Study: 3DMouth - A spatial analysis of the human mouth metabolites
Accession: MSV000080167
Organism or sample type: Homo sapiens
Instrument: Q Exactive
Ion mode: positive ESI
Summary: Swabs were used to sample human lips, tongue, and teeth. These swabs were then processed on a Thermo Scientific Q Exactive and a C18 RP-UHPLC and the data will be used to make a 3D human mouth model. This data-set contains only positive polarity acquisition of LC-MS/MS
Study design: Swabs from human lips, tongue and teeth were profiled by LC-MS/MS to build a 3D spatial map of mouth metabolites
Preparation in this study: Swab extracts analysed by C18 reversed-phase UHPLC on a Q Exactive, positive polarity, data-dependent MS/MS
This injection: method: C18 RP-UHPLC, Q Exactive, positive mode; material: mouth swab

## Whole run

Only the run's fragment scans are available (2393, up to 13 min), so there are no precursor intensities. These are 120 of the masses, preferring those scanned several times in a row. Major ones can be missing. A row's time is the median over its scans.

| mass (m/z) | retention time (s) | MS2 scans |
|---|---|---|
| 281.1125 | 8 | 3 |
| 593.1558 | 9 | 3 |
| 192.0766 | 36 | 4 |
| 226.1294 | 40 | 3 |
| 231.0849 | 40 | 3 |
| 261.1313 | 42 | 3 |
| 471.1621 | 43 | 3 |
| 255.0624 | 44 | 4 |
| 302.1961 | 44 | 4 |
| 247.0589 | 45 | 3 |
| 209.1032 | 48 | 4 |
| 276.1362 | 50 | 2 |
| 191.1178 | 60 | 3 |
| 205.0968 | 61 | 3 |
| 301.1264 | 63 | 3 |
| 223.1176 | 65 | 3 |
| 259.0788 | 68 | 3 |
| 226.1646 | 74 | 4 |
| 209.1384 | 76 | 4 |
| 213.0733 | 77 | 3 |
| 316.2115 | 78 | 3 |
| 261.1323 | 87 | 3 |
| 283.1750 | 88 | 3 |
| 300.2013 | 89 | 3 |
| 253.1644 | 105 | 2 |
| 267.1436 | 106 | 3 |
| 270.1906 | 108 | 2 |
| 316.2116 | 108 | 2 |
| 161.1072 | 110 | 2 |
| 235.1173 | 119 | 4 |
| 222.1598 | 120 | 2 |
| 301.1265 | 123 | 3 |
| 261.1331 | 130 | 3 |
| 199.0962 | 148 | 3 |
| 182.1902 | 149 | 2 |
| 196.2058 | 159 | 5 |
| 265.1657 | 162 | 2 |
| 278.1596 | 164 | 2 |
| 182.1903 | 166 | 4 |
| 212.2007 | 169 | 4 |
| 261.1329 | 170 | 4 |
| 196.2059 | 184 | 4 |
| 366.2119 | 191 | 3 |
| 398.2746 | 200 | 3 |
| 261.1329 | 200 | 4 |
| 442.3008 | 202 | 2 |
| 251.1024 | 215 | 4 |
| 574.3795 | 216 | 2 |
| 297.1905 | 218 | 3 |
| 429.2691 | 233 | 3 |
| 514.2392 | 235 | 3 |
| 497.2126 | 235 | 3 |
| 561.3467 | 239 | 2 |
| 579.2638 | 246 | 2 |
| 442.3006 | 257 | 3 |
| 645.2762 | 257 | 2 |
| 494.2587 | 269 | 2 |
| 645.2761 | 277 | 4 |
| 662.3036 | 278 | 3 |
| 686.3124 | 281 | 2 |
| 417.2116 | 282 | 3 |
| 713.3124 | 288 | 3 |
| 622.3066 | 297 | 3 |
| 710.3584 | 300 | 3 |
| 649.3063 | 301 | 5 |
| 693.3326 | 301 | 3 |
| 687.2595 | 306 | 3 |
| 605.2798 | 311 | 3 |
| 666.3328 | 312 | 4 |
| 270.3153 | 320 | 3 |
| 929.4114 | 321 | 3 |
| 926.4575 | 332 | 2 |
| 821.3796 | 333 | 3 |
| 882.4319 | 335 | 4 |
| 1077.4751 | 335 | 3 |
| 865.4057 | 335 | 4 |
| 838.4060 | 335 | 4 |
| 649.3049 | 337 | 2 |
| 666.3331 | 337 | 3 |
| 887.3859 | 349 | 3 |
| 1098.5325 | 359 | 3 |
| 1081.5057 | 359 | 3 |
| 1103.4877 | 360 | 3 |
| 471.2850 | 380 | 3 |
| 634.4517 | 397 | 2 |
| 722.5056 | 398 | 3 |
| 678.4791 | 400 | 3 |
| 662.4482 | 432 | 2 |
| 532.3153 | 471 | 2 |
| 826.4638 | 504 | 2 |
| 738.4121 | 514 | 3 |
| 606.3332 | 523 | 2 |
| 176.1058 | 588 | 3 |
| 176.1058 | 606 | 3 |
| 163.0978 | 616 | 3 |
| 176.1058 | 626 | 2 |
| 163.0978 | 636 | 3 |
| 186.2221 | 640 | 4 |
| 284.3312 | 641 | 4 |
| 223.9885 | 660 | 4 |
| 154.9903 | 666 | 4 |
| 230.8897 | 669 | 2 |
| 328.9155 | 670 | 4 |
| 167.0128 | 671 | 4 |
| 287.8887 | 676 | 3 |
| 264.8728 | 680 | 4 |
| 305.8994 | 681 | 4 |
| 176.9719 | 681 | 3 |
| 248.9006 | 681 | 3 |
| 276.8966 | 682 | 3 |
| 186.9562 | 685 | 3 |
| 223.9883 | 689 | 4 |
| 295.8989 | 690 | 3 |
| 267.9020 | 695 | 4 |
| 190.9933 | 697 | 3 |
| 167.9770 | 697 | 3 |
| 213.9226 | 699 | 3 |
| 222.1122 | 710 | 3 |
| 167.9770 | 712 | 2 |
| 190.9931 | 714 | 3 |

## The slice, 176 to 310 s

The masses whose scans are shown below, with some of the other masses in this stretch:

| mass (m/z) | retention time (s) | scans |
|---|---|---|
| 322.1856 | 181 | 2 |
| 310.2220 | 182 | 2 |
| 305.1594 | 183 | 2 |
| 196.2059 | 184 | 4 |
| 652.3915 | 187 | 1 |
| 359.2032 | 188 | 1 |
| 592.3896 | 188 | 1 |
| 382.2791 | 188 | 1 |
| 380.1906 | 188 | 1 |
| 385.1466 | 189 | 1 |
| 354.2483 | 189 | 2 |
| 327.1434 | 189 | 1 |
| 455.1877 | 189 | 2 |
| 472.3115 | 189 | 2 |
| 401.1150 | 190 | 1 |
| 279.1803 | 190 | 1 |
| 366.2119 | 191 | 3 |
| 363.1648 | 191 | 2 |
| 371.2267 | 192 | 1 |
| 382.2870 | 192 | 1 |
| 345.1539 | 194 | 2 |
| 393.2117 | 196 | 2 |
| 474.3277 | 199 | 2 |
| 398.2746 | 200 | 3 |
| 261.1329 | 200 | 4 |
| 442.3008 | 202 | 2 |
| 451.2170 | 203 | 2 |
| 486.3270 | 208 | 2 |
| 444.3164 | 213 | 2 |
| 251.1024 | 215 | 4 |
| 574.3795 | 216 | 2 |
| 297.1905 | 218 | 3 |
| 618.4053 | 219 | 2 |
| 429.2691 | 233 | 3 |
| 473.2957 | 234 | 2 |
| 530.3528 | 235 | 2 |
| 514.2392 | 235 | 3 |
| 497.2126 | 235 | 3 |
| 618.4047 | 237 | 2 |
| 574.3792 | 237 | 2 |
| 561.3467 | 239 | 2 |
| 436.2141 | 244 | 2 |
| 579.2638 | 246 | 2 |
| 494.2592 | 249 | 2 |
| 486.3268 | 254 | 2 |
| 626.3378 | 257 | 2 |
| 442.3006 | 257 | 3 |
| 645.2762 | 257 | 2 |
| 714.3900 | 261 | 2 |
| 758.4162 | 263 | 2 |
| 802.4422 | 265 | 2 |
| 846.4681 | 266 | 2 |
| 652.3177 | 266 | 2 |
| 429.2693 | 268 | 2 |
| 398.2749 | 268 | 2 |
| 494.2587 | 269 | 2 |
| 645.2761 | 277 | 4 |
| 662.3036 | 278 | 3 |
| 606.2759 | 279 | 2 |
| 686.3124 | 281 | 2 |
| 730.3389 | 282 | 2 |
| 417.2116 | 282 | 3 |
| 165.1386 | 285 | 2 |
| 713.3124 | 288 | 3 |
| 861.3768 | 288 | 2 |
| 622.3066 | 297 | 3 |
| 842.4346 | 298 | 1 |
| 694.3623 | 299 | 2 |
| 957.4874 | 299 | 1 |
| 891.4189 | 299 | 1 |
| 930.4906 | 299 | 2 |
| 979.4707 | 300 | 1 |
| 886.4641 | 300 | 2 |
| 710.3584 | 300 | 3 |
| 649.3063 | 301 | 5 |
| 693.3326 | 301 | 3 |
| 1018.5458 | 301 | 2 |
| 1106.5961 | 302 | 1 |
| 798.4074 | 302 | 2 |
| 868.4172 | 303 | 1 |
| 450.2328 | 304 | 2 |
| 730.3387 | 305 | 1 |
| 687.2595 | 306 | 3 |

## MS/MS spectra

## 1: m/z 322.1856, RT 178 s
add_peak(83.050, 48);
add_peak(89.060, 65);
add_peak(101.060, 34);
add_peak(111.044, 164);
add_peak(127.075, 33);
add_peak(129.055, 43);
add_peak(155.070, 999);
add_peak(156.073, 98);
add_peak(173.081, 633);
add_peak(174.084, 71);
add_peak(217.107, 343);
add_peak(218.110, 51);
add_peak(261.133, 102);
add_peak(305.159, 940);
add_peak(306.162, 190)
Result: Tentatively 1,4,7,10,13-pentaoxacyclononadecane-14,19-dione, O=C1CCCCC(=O)OCCOCCOCCOCCO1 (C14H24O7, [M+NH4]+). Confidence 0.52.
Ranked candidates for C14H24O7 [M+NH4]+: 0.52 1,4,7,10,13-pentaoxacyclononadecane-14,19-dione, O=C1CCCCC(=O)OCCOCCOCCOCCO1; 0.48 other
Peak formulas, by exact mass: 305.159 C14H25O7+; 261.133 C12H21O6+; 217.107 C10H17O5+; 173.081 C8H13O4+; 129.055 C6H9O3+; 111.044 C6H7O2+; 89.060 C4H9O2+; 83.050 C5H7O+

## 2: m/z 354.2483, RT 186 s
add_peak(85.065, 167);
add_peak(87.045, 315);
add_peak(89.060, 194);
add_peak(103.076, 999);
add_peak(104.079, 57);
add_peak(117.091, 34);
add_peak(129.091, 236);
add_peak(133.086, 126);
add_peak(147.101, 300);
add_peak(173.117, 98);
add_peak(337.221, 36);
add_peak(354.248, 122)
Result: C16H36NO7+; most likely C16H32O7 as [M+NH4]+. No structure assigned. Confidence 0.88. Class: Organooxygen compounds.
Peak formulas, by exact mass: 354.248 C16H36NO7+ (precursor); 173.117 C9H17O3+; 147.101 C7H15O3+; 129.091 C7H13O2+; 103.076 C5H11O2+; 89.060 C4H9O2+; 87.045 C4H7O2+; 85.065 C5H9O+

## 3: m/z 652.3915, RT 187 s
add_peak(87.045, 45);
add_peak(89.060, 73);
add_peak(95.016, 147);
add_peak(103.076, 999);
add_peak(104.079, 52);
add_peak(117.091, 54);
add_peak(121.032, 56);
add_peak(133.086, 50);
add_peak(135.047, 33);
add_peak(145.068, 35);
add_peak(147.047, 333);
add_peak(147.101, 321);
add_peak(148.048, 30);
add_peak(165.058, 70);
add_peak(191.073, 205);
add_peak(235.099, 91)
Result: Tentative composition C28H62NO13S+. Confidence 0.53.
Peak formulas, by exact mass: 191.073 C8H15O3S+; 165.058 C6H13O3S+; 147.101 C7H15O3+; 147.047 C6H11O2S+; 121.032 C4H9O2S+; 117.091 C6H13O2+; 103.076 C5H11O2+; 95.016 C2H7O2S+; 89.060 C4H9O2+; 87.045 C4H7O2+

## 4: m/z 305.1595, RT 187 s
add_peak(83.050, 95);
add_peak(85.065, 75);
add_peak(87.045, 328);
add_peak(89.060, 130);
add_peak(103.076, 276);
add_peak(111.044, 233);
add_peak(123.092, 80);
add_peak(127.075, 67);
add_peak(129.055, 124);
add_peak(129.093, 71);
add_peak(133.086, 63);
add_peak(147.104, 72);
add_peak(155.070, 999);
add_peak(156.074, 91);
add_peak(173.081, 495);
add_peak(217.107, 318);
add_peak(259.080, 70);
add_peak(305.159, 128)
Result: Appears at about the same time as scan 1, and the two masses fit one molecule, C14H24O7, as [M+NH4]+ there and [M+H]+ here. So this ion is probably C14H25O7+.
Peak formulas, by exact mass: 305.159 C14H25O7+ (precursor); 217.107 C10H17O5+; 173.081 C8H13O4+; 147.104 C7H15O3+; 129.093 C7H13O2+; 129.055 C6H9O3+; 127.075 C7H11O2+; 111.044 C6H7O2+; 103.076 C5H11O2+; 89.060 C4H9O2+; 87.045 C4H7O2+; 85.065 C5H9O+; 83.050 C5H7O+

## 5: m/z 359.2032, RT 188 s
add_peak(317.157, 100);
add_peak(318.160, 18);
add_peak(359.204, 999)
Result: Elutes with scan 2, and together they fit one molecule, C16H32O7, as [M+NH4]+ there and [M+Na]+ here. That would make the ion C16H32NaO7+.
Ranked candidates for C16H32O7 [M+Na]+: 0.20 C=CCOCCOCCOCCOCCOCCOCCOC; 0.80 other
Peak formulas, by exact mass: 359.204 C16H32NaO7+ (precursor); 317.157 C13H26NaO7+

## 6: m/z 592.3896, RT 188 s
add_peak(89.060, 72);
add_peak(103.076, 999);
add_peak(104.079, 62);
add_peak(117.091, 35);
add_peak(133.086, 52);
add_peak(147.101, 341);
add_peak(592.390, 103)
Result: Tentatively COCCOCCOCCOCCOCCOCCOCCOCCOCCOCCOCCOCCOC (C26H54O13, [M+NH4]+). Confidence 0.58. Class: Organooxygen compounds.
Ranked candidates for C26H54O13 [M+NH4]+: 0.58 COCCOCCOCCOCCOCCOCCOCCOCCOCCOCCOCCOCCOC; 0.42 other
Peak formulas, by exact mass: 592.390 C26H58NO13+ (precursor); 147.101 C7H15O3+; 103.076 C5H11O2+; 89.060 C4H9O2+

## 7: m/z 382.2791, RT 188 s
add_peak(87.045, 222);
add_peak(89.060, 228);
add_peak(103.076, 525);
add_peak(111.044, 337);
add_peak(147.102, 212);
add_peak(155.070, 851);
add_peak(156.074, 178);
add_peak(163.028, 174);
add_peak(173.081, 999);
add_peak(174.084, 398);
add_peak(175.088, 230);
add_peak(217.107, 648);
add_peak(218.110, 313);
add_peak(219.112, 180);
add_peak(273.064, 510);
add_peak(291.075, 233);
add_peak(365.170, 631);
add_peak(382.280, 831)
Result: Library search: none. No formula scored well. Fragments with one fitting formula: 89.060 C4H9O2+, 87.045 C4H7O2+. Commonly read as 89.060 (polyethylene glycol unit), though other structures fit.

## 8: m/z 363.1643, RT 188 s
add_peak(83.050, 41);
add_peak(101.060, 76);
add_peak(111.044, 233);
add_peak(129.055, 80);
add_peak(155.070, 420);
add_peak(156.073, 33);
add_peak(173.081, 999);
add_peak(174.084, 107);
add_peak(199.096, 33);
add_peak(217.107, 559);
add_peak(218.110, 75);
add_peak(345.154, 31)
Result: Tentatively O=C(O)CCCCC(=O)OCCOCCOC(=O)CCCCC(=O)O (C16H26O9, [M+H]+). Confidence 0.57. Class: Carboxylic acids and derivatives.
Ranked candidates for C16H26O9 [M+H]+: 0.57 O=C(O)CCCCC(=O)OCCOCCOC(=O)CCCCC(=O)O; 0.43 other
Peak formulas, by exact mass: 217.107 C10H17O5+; 173.081 C8H13O4+; 129.055 C6H9O3+; 111.044 C6H7O2+; 101.060 C5H9O2+; 83.050 C5H7O+

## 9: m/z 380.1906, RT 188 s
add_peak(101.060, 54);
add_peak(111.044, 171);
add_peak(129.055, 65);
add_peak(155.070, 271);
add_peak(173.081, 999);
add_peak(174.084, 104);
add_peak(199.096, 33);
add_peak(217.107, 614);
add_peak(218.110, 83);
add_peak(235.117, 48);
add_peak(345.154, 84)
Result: Elutes with scan 8, and the two masses fit one molecule, C16H26O9, as [M+H]+ there and [M+NH4]+ here. [M+NH4]+ of C16H26O9, probably O=C(O)CCCCC(=O)OCCOCCOC(=O)CCCCC(=O)O. Confidence 0.78. Class: Carboxylic acids and derivatives.
Ranked candidates for C16H26O9 [M+NH4]+: 0.78 O=C(O)CCCCC(=O)OCCOCCOC(=O)CCCCC(=O)O; 0.22 other
Peak formulas, by exact mass: 345.154 C16H25O8+; 235.117 C10H19O6+ (*OCCOCCOC(=O)CCCCC(=O)O); 217.107 C10H17O5+ (*CCOCCOC(=O)CCCCC(=O)O); 173.081 C8H13O4+ (*CCOC(=O)CCCCC(=O)O); 129.055 C6H9O3+ (*C(=O)CCCCC(=O)O); 111.044 C6H7O2+; 101.060 C5H9O2+ (*CCCCC(=O)O)

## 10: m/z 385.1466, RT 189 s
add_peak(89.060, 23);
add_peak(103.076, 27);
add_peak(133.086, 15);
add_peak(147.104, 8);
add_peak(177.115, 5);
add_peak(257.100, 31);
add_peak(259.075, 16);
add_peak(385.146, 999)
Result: Comes out with scan 9, and the two masses fit one molecule, C16H26O9, as [M+NH4]+ there and [M+Na]+ here. Tentatively O=C(O)CCCCC(=O)OCCOCCOC(=O)CCCCC(=O)O (C16H26O9, [M+Na]+). Confidence 0.52. Class: Carboxylic acids and derivatives. This ion alone may not settle the call.
Peak formulas, by exact mass: 385.146 C16H26NaO9+ (precursor); 103.076 C5H11O2+; 89.060 C4H9O2+

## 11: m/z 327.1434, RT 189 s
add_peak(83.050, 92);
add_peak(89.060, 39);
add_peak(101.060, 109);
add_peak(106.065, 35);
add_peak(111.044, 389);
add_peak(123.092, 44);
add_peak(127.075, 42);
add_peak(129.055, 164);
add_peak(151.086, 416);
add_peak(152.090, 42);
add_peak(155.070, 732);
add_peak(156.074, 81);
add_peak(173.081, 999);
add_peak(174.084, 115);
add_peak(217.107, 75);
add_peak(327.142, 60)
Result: Comes out with scan 9, and the two masses fit one molecule, C16H26O9, as [M+NH4]+ there and [M+H-2H2O]+ here. Going by this scan only: C14H24NaO7+; most likely C14H24O7 as [M+Na]+. No structure assigned. This ion alone may not settle the call. Confidence 0.71.
Peak formulas, by exact mass: 327.142 C14H24NaO7+ (precursor); 173.081 C8H13O4+; 129.055 C6H9O3+; 127.075 C7H11O2+; 111.044 C6H7O2+; 101.060 C5H9O2+; 83.050 C5H7O+

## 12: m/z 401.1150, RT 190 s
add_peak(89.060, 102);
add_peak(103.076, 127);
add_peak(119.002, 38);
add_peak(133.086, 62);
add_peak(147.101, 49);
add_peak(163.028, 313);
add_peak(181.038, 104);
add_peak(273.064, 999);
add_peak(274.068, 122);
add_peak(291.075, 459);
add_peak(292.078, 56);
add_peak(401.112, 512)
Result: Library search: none. Candidate ion formulas, none certain: C20H21N2O5S+, score 0.18. Fragments with one fitting formula: 89.060 C4H9O2+.

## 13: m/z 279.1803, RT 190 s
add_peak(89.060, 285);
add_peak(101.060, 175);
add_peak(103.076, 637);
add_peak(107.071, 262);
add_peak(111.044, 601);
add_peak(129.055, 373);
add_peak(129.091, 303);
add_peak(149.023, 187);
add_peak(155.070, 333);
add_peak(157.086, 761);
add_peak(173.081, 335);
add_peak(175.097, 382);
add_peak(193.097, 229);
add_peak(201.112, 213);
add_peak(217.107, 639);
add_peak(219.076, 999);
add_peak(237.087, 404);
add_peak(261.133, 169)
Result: Tentative composition C13H27O6+. This ion alone may not settle the call. Confidence 0.67.
Peak formulas, by exact mass: 217.107 C10H17O5+; 201.112 C10H17O4+; 175.097 C8H15O4+; 129.091 C7H13O2+; 129.055 C6H9O3+; 111.044 C6H7O2+; 107.071 C4H11O3+; 103.076 C5H11O2+; 101.060 C5H9O2+; 89.060 C4H9O2+

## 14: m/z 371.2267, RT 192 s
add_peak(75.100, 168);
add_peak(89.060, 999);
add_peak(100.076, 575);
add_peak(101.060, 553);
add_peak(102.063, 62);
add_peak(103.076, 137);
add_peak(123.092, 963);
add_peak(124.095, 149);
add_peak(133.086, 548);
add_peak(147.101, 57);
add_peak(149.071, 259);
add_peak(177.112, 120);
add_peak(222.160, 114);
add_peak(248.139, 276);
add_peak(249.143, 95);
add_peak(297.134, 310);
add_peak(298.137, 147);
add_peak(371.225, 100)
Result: Tentatively Octaethylene glycol, OCCOCCOCCOCCOCCOCCOCCOCCO (C16H34O9, [M+H]+).

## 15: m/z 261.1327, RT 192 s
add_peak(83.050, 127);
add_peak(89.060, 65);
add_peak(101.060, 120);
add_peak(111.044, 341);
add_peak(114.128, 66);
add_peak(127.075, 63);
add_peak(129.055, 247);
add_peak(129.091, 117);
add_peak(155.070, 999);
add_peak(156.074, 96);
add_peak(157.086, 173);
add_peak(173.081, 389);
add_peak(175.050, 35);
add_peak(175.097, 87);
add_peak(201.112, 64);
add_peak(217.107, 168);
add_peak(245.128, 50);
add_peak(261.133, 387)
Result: Tentative composition C12H21O6+. Confidence 0.55.
Peak formulas, by exact mass: 261.133 C12H21O6+ (precursor); 217.107 C10H17O5+; 201.112 C10H17O4+; 175.097 C8H15O4+; 173.081 C8H13O4+; 157.086 C8H13O3+; 129.091 C7H13O2+; 129.055 C6H9O3+; 127.075 C7H11O2+; 111.044 C6H7O2+; 101.060 C5H9O2+; 89.060 C4H9O2+; 83.050 C5H7O+

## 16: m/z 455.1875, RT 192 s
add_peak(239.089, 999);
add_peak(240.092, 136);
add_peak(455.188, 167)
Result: [2M+Na]+ of C10H16O5, probably Lactone G (AA-DEG), O=C1CCCCC(=O)OCCOCCO1. This ion alone may not settle the call. Confidence 0.78.
Peak formulas, by exact mass: 455.188 C20H32NaO10+ (precursor); 239.089 C10H16NaO5+

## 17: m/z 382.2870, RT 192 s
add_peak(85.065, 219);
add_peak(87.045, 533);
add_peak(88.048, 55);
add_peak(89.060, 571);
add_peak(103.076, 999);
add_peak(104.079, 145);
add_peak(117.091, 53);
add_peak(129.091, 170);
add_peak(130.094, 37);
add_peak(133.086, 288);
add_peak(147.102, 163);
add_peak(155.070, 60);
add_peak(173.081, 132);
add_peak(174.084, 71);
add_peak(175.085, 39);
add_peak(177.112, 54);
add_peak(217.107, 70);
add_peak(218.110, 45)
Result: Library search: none. No formula scored well. Fragments with one fitting formula: 89.060 C4H9O2+, 87.045 C4H7O2+. Commonly read as 89.060 (polyethylene glycol unit), though other structures fit.

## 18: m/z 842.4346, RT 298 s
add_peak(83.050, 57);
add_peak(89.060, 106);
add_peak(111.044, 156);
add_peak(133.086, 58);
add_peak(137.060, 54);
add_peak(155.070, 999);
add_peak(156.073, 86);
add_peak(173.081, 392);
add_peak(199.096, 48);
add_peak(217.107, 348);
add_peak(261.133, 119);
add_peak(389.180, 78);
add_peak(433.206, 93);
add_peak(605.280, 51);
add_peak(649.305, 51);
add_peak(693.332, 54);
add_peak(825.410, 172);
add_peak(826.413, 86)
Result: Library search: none. No formula scored well. Mass differences fit NH3 to 825.410. Fragments with one fitting formula: 89.060 C4H9O2+.

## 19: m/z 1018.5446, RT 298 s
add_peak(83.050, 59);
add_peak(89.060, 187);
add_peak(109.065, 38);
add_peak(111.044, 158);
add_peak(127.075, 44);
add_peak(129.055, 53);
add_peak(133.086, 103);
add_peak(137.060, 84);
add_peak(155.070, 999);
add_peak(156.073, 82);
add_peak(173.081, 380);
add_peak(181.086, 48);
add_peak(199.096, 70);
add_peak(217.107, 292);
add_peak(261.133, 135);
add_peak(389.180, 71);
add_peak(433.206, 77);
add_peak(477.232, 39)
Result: Tentative composition C46H84NO23+. Confidence 0.58.
Peak formulas, by exact mass: 389.180 C18H29O9+; 261.133 C12H21O6+; 217.107 C10H17O5+; 199.096 C10H15O4+; 181.086 C10H13O3+; 173.081 C8H13O4+; 137.060 C8H9O2+; 129.055 C6H9O3+; 127.075 C7H11O2+; 111.044 C6H7O2+; 89.060 C4H9O2+; 83.050 C5H7O+

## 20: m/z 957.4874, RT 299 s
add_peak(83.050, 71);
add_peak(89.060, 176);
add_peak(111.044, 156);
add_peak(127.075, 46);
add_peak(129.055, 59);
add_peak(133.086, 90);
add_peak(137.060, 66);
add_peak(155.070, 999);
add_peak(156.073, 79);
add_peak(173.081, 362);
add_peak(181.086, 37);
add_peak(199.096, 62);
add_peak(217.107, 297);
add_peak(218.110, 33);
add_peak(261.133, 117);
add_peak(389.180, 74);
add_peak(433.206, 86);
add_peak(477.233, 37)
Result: Tentative composition C44H77O22+. This ion alone may not settle the call. Confidence 0.78.
Peak formulas, by exact mass: 389.180 C18H29O9+; 261.133 C12H21O6+; 217.107 C10H17O5+; 199.096 C10H15O4+; 173.081 C8H13O4+; 137.060 C8H9O2+; 129.055 C6H9O3+; 127.075 C7H11O2+; 111.044 C6H7O2+; 89.060 C4H9O2+; 83.050 C5H7O+

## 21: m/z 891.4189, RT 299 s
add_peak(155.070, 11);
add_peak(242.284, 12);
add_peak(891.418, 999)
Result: Tentative composition C40H68NaO20+. This ion alone may not settle the call.

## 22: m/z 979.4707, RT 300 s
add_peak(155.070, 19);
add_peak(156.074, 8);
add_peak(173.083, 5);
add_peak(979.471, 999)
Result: Tentative composition C44H76NaO22+. This ion alone may not settle the call. Confidence 0.83.

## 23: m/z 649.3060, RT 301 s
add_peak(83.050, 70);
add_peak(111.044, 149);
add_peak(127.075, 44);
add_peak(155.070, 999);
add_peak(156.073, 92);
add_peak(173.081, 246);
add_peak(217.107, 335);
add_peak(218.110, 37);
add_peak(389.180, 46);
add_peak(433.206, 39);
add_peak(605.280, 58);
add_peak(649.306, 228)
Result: Tentative composition C30H49O15+. Confidence 0.66.
Ranked candidates for C30H48O15 [M+H]+: 0.22 O=C1CCCCC(=O)OCCOCCOC(=O)CCCCC(=O)OCCOCCOC(=O)CCCCC(=O)OCCOCCO1 (in silico); 0.78 other
Peak formulas, by exact mass: 649.306 C30H49O15+ (precursor); 605.280 C28H45O14+; 389.180 C18H29O9+; 217.107 C10H17O5+; 173.081 C8H13O4+; 127.075 C7H11O2+; 111.044 C6H7O2+; 83.050 C5H7O+

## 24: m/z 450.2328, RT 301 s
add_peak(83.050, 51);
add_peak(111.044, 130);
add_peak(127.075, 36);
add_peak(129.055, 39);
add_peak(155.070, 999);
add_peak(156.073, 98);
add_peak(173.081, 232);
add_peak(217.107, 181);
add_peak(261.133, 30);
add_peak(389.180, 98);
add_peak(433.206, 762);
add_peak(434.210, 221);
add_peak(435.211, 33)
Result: [M+NH4]+ of C20H32O10, probably 1,4,7,14,17,20-hexaoxacyclohexacosane-8,13,21,26-tetrone, O=C1CCCCC(=O)OCCOCCOC(=O)CCCCC(=O)OCCOCCO1. Confidence 0.74. Class: Carboxylic acids and derivatives.
Ranked candidates for C20H32O10 [M+NH4]+: 0.74 1,4,7,14,17,20-hexaoxacyclohexacosane-8,13,21,26-tetrone, O=C1CCCCC(=O)OCCOCCOC(=O)CCCCC(=O)OCCOCCO1; 0.26 other
Peak formulas, by exact mass: 433.206 C20H33O10+; 389.180 C18H29O9+; 217.107 C10H17O5+; 173.081 C8H13O4+; 111.044 C6H7O2+; 83.050 C5H7O+

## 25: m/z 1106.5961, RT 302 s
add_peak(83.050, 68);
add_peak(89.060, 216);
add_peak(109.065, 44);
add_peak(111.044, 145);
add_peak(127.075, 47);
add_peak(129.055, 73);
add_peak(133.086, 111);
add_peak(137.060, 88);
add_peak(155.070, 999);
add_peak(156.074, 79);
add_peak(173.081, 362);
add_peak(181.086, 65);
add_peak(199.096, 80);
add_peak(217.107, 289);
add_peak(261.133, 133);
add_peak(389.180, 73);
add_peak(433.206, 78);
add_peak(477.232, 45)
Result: C50H92NO25+; most likely C50H88O25 as [M+NH4]+. No structure assigned. Confidence 0.77.
Peak formulas, by exact mass: 389.180 C18H29O9+; 261.133 C12H21O6+; 217.107 C10H17O5+; 199.096 C10H15O4+; 181.086 C10H13O3+; 173.081 C8H13O4+; 137.060 C8H9O2+; 129.055 C6H9O3+; 127.075 C7H11O2+; 111.044 C6H7O2+; 109.065 C7H9O+; 89.060 C4H9O2+; 83.050 C5H7O+

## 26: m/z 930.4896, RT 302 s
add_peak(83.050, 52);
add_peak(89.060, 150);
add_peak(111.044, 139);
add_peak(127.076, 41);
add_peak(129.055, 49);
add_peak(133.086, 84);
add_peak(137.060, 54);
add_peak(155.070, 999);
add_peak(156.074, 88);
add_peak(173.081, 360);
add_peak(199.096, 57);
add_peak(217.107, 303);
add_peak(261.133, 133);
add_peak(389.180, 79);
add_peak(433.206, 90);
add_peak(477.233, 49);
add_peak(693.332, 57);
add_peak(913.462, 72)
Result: Tentative composition C42H76NO21+. Confidence 0.58.
Peak formulas, by exact mass: 913.462 C42H73O21+; 693.332 C32H53O16+; 477.233 C22H37O11+; 433.206 C20H33O10+; 389.180 C18H29O9+; 261.133 C12H21O6+; 217.107 C10H17O5+; 199.096 C10H15O4+; 173.081 C8H13O4+; 137.060 C8H9O2+; 129.055 C6H9O3+; 127.076 C7H11O2+; 111.044 C6H7O2+; 89.060 C4H9O2+; 83.050 C5H7O+

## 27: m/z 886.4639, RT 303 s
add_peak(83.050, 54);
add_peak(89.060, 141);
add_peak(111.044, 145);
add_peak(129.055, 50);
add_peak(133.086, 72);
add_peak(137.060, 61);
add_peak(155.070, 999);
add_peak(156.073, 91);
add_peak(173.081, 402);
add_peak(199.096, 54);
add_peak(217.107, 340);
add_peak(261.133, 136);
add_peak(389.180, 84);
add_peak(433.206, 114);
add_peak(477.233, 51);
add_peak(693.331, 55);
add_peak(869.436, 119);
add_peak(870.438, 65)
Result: Tentative composition C40H72NO20+. Confidence 0.84.
Peak formulas, by exact mass: 870.438 C39H68NO20+; 869.436 C40H69O20+; 693.331 C32H53O16+; 389.180 C18H29O9+; 261.133 C12H21O6+; 217.107 C10H17O5+; 199.096 C10H15O4+; 173.081 C8H13O4+; 137.060 C8H9O2+; 129.055 C6H9O3+; 111.044 C6H7O2+; 89.060 C4H9O2+; 83.050 C5H7O+

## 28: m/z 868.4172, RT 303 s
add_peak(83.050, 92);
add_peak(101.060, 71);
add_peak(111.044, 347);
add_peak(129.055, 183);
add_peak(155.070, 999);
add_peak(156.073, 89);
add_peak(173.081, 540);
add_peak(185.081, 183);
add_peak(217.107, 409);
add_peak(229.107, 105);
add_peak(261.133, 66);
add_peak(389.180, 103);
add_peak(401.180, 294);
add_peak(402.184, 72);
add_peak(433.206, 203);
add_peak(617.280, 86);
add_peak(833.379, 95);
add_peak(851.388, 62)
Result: Tentative composition C39H66NO20+. Confidence 0.85.
Peak formulas, by exact mass: 851.388 C39H63O20+; 833.379 C39H61O19+; 617.280 C29H45O14+; 433.206 C20H33O10+; 401.180 C19H29O9+; 389.180 C18H29O9+; 261.133 C12H21O6+; 229.107 C11H17O5+; 217.107 C10H17O5+; 185.081 C9H13O4+; 173.081 C8H13O4+; 129.055 C6H9O3+; 111.044 C6H7O2+; 101.060 C5H9O2+; 83.050 C5H7O+

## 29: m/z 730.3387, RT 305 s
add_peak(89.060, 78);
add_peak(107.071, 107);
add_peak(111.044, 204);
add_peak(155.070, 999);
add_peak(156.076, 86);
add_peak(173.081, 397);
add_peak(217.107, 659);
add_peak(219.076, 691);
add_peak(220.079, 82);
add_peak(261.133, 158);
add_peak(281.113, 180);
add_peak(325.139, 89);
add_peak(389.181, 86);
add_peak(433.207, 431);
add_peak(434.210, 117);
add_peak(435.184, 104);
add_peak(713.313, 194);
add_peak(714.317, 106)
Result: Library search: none. Candidate ion formulas, none certain: C40H48N3O10+, score 0.42. Mass differences fit NH3 to 713.313. Fragments with one fitting formula: 107.071 C4H11O3+, 89.060 C4H9O2+.

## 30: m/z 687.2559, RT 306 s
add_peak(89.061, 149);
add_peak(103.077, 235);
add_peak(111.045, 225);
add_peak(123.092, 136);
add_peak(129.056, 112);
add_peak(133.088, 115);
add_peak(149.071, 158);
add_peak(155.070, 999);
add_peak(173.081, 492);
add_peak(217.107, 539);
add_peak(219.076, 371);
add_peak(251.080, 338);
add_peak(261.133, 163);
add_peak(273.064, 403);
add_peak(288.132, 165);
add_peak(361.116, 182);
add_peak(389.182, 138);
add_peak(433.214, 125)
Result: C30H48KO15+; most likely C30H48O15 as [M+K]+. No structure assigned. This ion alone may not settle the call. Confidence 0.71.
Peak formulas, by exact mass: 389.182 C18H29O9+; 361.116 C15H21O10+; 261.133 C12H21O6+; 217.107 C10H17O5+; 173.081 C8H13O4+; 129.056 C6H9O3+; 111.045 C6H7O2+; 103.077 C5H11O2+; 89.061 C4H9O2+

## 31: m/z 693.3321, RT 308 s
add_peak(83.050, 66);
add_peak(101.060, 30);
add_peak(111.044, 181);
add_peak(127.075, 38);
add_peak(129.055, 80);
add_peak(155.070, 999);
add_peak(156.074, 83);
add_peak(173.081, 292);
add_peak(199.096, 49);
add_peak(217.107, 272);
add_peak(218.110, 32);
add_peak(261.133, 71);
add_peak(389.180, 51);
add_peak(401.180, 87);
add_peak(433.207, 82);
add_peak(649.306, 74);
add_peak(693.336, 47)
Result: C32H53O16+; most likely C32H52O16 as [M+H]+. No structure assigned. Confidence 0.77.
Peak formulas, by exact mass: 693.336 C32H53O16+ (precursor); 649.306 C30H49O15+; 433.207 C20H33O10+; 401.180 C19H29O9+; 389.180 C18H29O9+; 261.133 C12H21O6+; 217.107 C10H17O5+; 199.096 C10H15O4+; 173.081 C8H13O4+; 129.055 C6H9O3+; 111.044 C6H7O2+; 83.050 C5H7O+

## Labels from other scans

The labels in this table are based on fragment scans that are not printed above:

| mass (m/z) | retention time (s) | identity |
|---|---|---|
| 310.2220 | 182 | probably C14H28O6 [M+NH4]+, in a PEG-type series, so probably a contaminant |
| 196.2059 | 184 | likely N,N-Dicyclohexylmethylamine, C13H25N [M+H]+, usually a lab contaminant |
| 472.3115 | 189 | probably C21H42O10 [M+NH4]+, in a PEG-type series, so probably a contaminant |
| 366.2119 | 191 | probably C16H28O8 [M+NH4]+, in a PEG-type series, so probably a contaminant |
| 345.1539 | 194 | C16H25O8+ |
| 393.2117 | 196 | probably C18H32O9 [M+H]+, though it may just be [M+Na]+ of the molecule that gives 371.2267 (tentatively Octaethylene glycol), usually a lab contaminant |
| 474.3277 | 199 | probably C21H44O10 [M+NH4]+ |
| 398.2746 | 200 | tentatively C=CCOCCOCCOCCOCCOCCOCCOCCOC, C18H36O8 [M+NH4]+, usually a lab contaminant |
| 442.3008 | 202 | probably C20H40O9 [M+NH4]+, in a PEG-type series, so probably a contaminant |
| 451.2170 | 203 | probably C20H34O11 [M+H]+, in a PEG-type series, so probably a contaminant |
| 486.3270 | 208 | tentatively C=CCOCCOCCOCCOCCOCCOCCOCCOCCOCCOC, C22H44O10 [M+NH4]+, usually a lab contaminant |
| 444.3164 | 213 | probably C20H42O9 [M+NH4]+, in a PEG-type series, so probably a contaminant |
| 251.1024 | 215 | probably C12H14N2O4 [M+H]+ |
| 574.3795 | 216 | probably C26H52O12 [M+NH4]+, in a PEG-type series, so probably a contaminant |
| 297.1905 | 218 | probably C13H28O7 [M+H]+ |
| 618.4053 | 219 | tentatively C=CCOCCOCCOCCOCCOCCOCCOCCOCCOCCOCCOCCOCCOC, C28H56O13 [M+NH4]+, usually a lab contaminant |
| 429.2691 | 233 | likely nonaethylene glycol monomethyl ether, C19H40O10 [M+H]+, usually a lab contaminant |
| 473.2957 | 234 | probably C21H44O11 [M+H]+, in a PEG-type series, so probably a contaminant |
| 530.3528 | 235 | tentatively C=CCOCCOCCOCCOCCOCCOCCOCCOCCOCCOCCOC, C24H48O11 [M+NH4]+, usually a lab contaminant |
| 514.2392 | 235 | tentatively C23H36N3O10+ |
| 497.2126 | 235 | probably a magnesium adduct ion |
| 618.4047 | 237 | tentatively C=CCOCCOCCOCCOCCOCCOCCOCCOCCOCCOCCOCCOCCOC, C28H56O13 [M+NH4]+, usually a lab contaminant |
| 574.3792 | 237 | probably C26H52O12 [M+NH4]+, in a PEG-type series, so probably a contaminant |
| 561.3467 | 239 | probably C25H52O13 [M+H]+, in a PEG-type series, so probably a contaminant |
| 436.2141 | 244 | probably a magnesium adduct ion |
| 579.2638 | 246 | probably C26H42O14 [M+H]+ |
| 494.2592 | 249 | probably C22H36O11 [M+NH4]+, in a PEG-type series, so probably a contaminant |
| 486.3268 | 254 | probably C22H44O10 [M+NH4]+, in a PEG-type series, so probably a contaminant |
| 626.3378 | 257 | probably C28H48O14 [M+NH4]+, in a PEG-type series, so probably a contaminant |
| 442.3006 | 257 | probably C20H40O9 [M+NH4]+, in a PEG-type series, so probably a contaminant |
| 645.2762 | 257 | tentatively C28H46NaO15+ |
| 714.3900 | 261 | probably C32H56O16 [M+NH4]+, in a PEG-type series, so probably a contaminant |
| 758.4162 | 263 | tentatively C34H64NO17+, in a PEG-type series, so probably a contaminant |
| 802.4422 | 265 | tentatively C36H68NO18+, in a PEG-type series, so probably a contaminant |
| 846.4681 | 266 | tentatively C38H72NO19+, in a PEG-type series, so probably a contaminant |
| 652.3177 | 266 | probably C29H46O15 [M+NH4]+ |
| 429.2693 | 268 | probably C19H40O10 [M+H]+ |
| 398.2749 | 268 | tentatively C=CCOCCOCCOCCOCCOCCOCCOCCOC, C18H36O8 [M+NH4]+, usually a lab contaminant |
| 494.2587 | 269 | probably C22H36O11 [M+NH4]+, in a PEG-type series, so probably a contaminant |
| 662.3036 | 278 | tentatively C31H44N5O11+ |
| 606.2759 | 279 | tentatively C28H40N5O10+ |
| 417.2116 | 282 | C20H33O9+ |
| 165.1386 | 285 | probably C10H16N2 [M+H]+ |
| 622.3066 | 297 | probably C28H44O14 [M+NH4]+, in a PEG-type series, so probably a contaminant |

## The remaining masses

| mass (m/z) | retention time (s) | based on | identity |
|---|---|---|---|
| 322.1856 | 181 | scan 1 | tentatively 1,4,7,10,13-pentaoxacyclononadecane-14,19-dione, C14H24O7 [M+NH4]+, usually a lab contaminant |
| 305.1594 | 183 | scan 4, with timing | probably [M+H]+ of the molecule that gives 322.1856 (C14H24O7), usually a lab contaminant |
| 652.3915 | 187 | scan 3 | tentatively C28H62NO13S+, in a PEG-type series, so probably a contaminant |
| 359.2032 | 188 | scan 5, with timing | probably [M+Na]+ of the molecule that gives 354.2483 (C16H32O7), in a PEG-type series, so probably a contaminant |
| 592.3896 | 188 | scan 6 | tentatively COCCOCCOCCOCCOCCOCCOCCOCCOCCOCCOCCOCCOC, C26H54O13 [M+NH4]+, usually a lab contaminant |
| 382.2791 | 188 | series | likely a PEG-type polymer or detergent, one of a series with steps of C2H4O |
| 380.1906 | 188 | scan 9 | likely O=C(O)CCCCC(=O)OCCOCCOC(=O)CCCCC(=O)O, C16H26O9 [M+NH4]+, usually a lab contaminant |
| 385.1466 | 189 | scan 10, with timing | probably [M+Na]+ of the molecule that gives 380.1906 (likely O=C(O)CCCCC(=O)OCCOCCOC(=O)CCCCC(=O)O), usually a lab contaminant |
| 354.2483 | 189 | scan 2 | probably C16H32O7 [M+NH4]+, in a PEG-type series, so probably a contaminant |
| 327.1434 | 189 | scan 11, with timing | probably C14H24O7 [M+Na]+, though it may just be [M+H-2H2O]+ of the molecule that gives 380.1906 (likely O=C(O)CCCCC(=O)OCCOCCOC(=O)CCCCC(=O)O), usually a lab contaminant |
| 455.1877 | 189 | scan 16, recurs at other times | likely Lactone G (AA-DEG), C10H16O5 [2M+Na]+, usually a lab contaminant (perhaps background, or a peak's tail) |
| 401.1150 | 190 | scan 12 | no label |
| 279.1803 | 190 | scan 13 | tentatively C13H27O6+ |
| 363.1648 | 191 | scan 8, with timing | probably [M+H]+ of the molecule that gives 380.1906 (likely O=C(O)CCCCC(=O)OCCOCCOC(=O)CCCCC(=O)O), usually a lab contaminant |
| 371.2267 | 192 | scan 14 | tentatively Octaethylene glycol, C16H34O9 [M+H]+, usually a lab contaminant |
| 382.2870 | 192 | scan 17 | no label |
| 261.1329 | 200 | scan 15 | tentatively C12H21O6+, in a PEG-type series, so probably a contaminant |
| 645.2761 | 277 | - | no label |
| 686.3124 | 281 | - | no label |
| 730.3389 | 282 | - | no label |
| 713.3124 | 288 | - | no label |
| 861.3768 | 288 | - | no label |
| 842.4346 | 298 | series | likely a PEG-type polymer or detergent, one of a series with steps of C2H4O |
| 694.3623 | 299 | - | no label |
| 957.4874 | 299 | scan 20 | tentatively C44H77O22+ |
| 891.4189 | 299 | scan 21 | tentatively C40H68NaO20+ |
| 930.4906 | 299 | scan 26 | tentatively C42H76NO21+, in a PEG-type series, so probably a contaminant |
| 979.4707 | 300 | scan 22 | tentatively C44H76NaO22+ |
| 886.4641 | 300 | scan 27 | tentatively C40H72NO20+, in a PEG-type series, so probably a contaminant |
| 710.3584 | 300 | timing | probably [M+NH4]+ of the molecule that gives 693.3326 (C32H52O16), in a PEG-type series, so probably a contaminant |
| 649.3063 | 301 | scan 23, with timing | probably [M+H]+ of the molecule that gives 687.2595 (C30H48O15) |
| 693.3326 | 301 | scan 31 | probably C32H52O16 [M+H]+, in a PEG-type series, so probably a contaminant |
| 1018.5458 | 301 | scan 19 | tentatively C46H84NO23+, in a PEG-type series, so probably a contaminant |
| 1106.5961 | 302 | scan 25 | probably C50H88O25 [M+NH4]+, in a PEG-type series, so probably a contaminant |
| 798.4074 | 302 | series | likely a PEG-type polymer or detergent, one of a series with steps of C2H4O |
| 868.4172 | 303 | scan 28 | tentatively C39H66NO20+ |
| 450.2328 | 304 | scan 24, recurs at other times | likely 1,4,7,14,17,20-hexaoxacyclohexacosane-8,13,21,26-tetrone, C20H32O10 [M+NH4]+, usually a lab contaminant (perhaps background, or a peak's tail) |
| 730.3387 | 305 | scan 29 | no label |
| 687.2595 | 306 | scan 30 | probably C30H48O15 [M+K]+ |

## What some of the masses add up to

- At 181 s, 2 masses probably come from one molecule, tentatively 1,4,7,10,13-pentaoxacyclononadecane-14,19-dione (C14H24O7), usually a lab contaminant: 322.1856 [M+NH4]+ and 305.1594 [M+H]+.
- At 188 s, 3 masses probably come from one molecule, likely O=C(O)CCCCC(=O)OCCOCCOC(=O)CCCCC(=O)O (C16H26O9), usually a lab contaminant: 380.1906 [M+NH4]+, 363.1648 [M+H]+ and 385.1466 [M+Na]+.
- At 189 s, 2 masses probably come from one molecule, C16H32O7, in a PEG-type series, so probably a contaminant: 354.2483 [M+NH4]+ and 359.2032 [M+Na]+.
- At 301 s, 2 masses probably come from one molecule, C32H52O16, in a PEG-type series, so probably a contaminant: 693.3326 [M+H]+ and 710.3584 [M+NH4]+.
- At 306 s, 2 masses probably come from one molecule, C30H48O15: 687.2595 [M+K]+ and 649.3063 [M+H]+.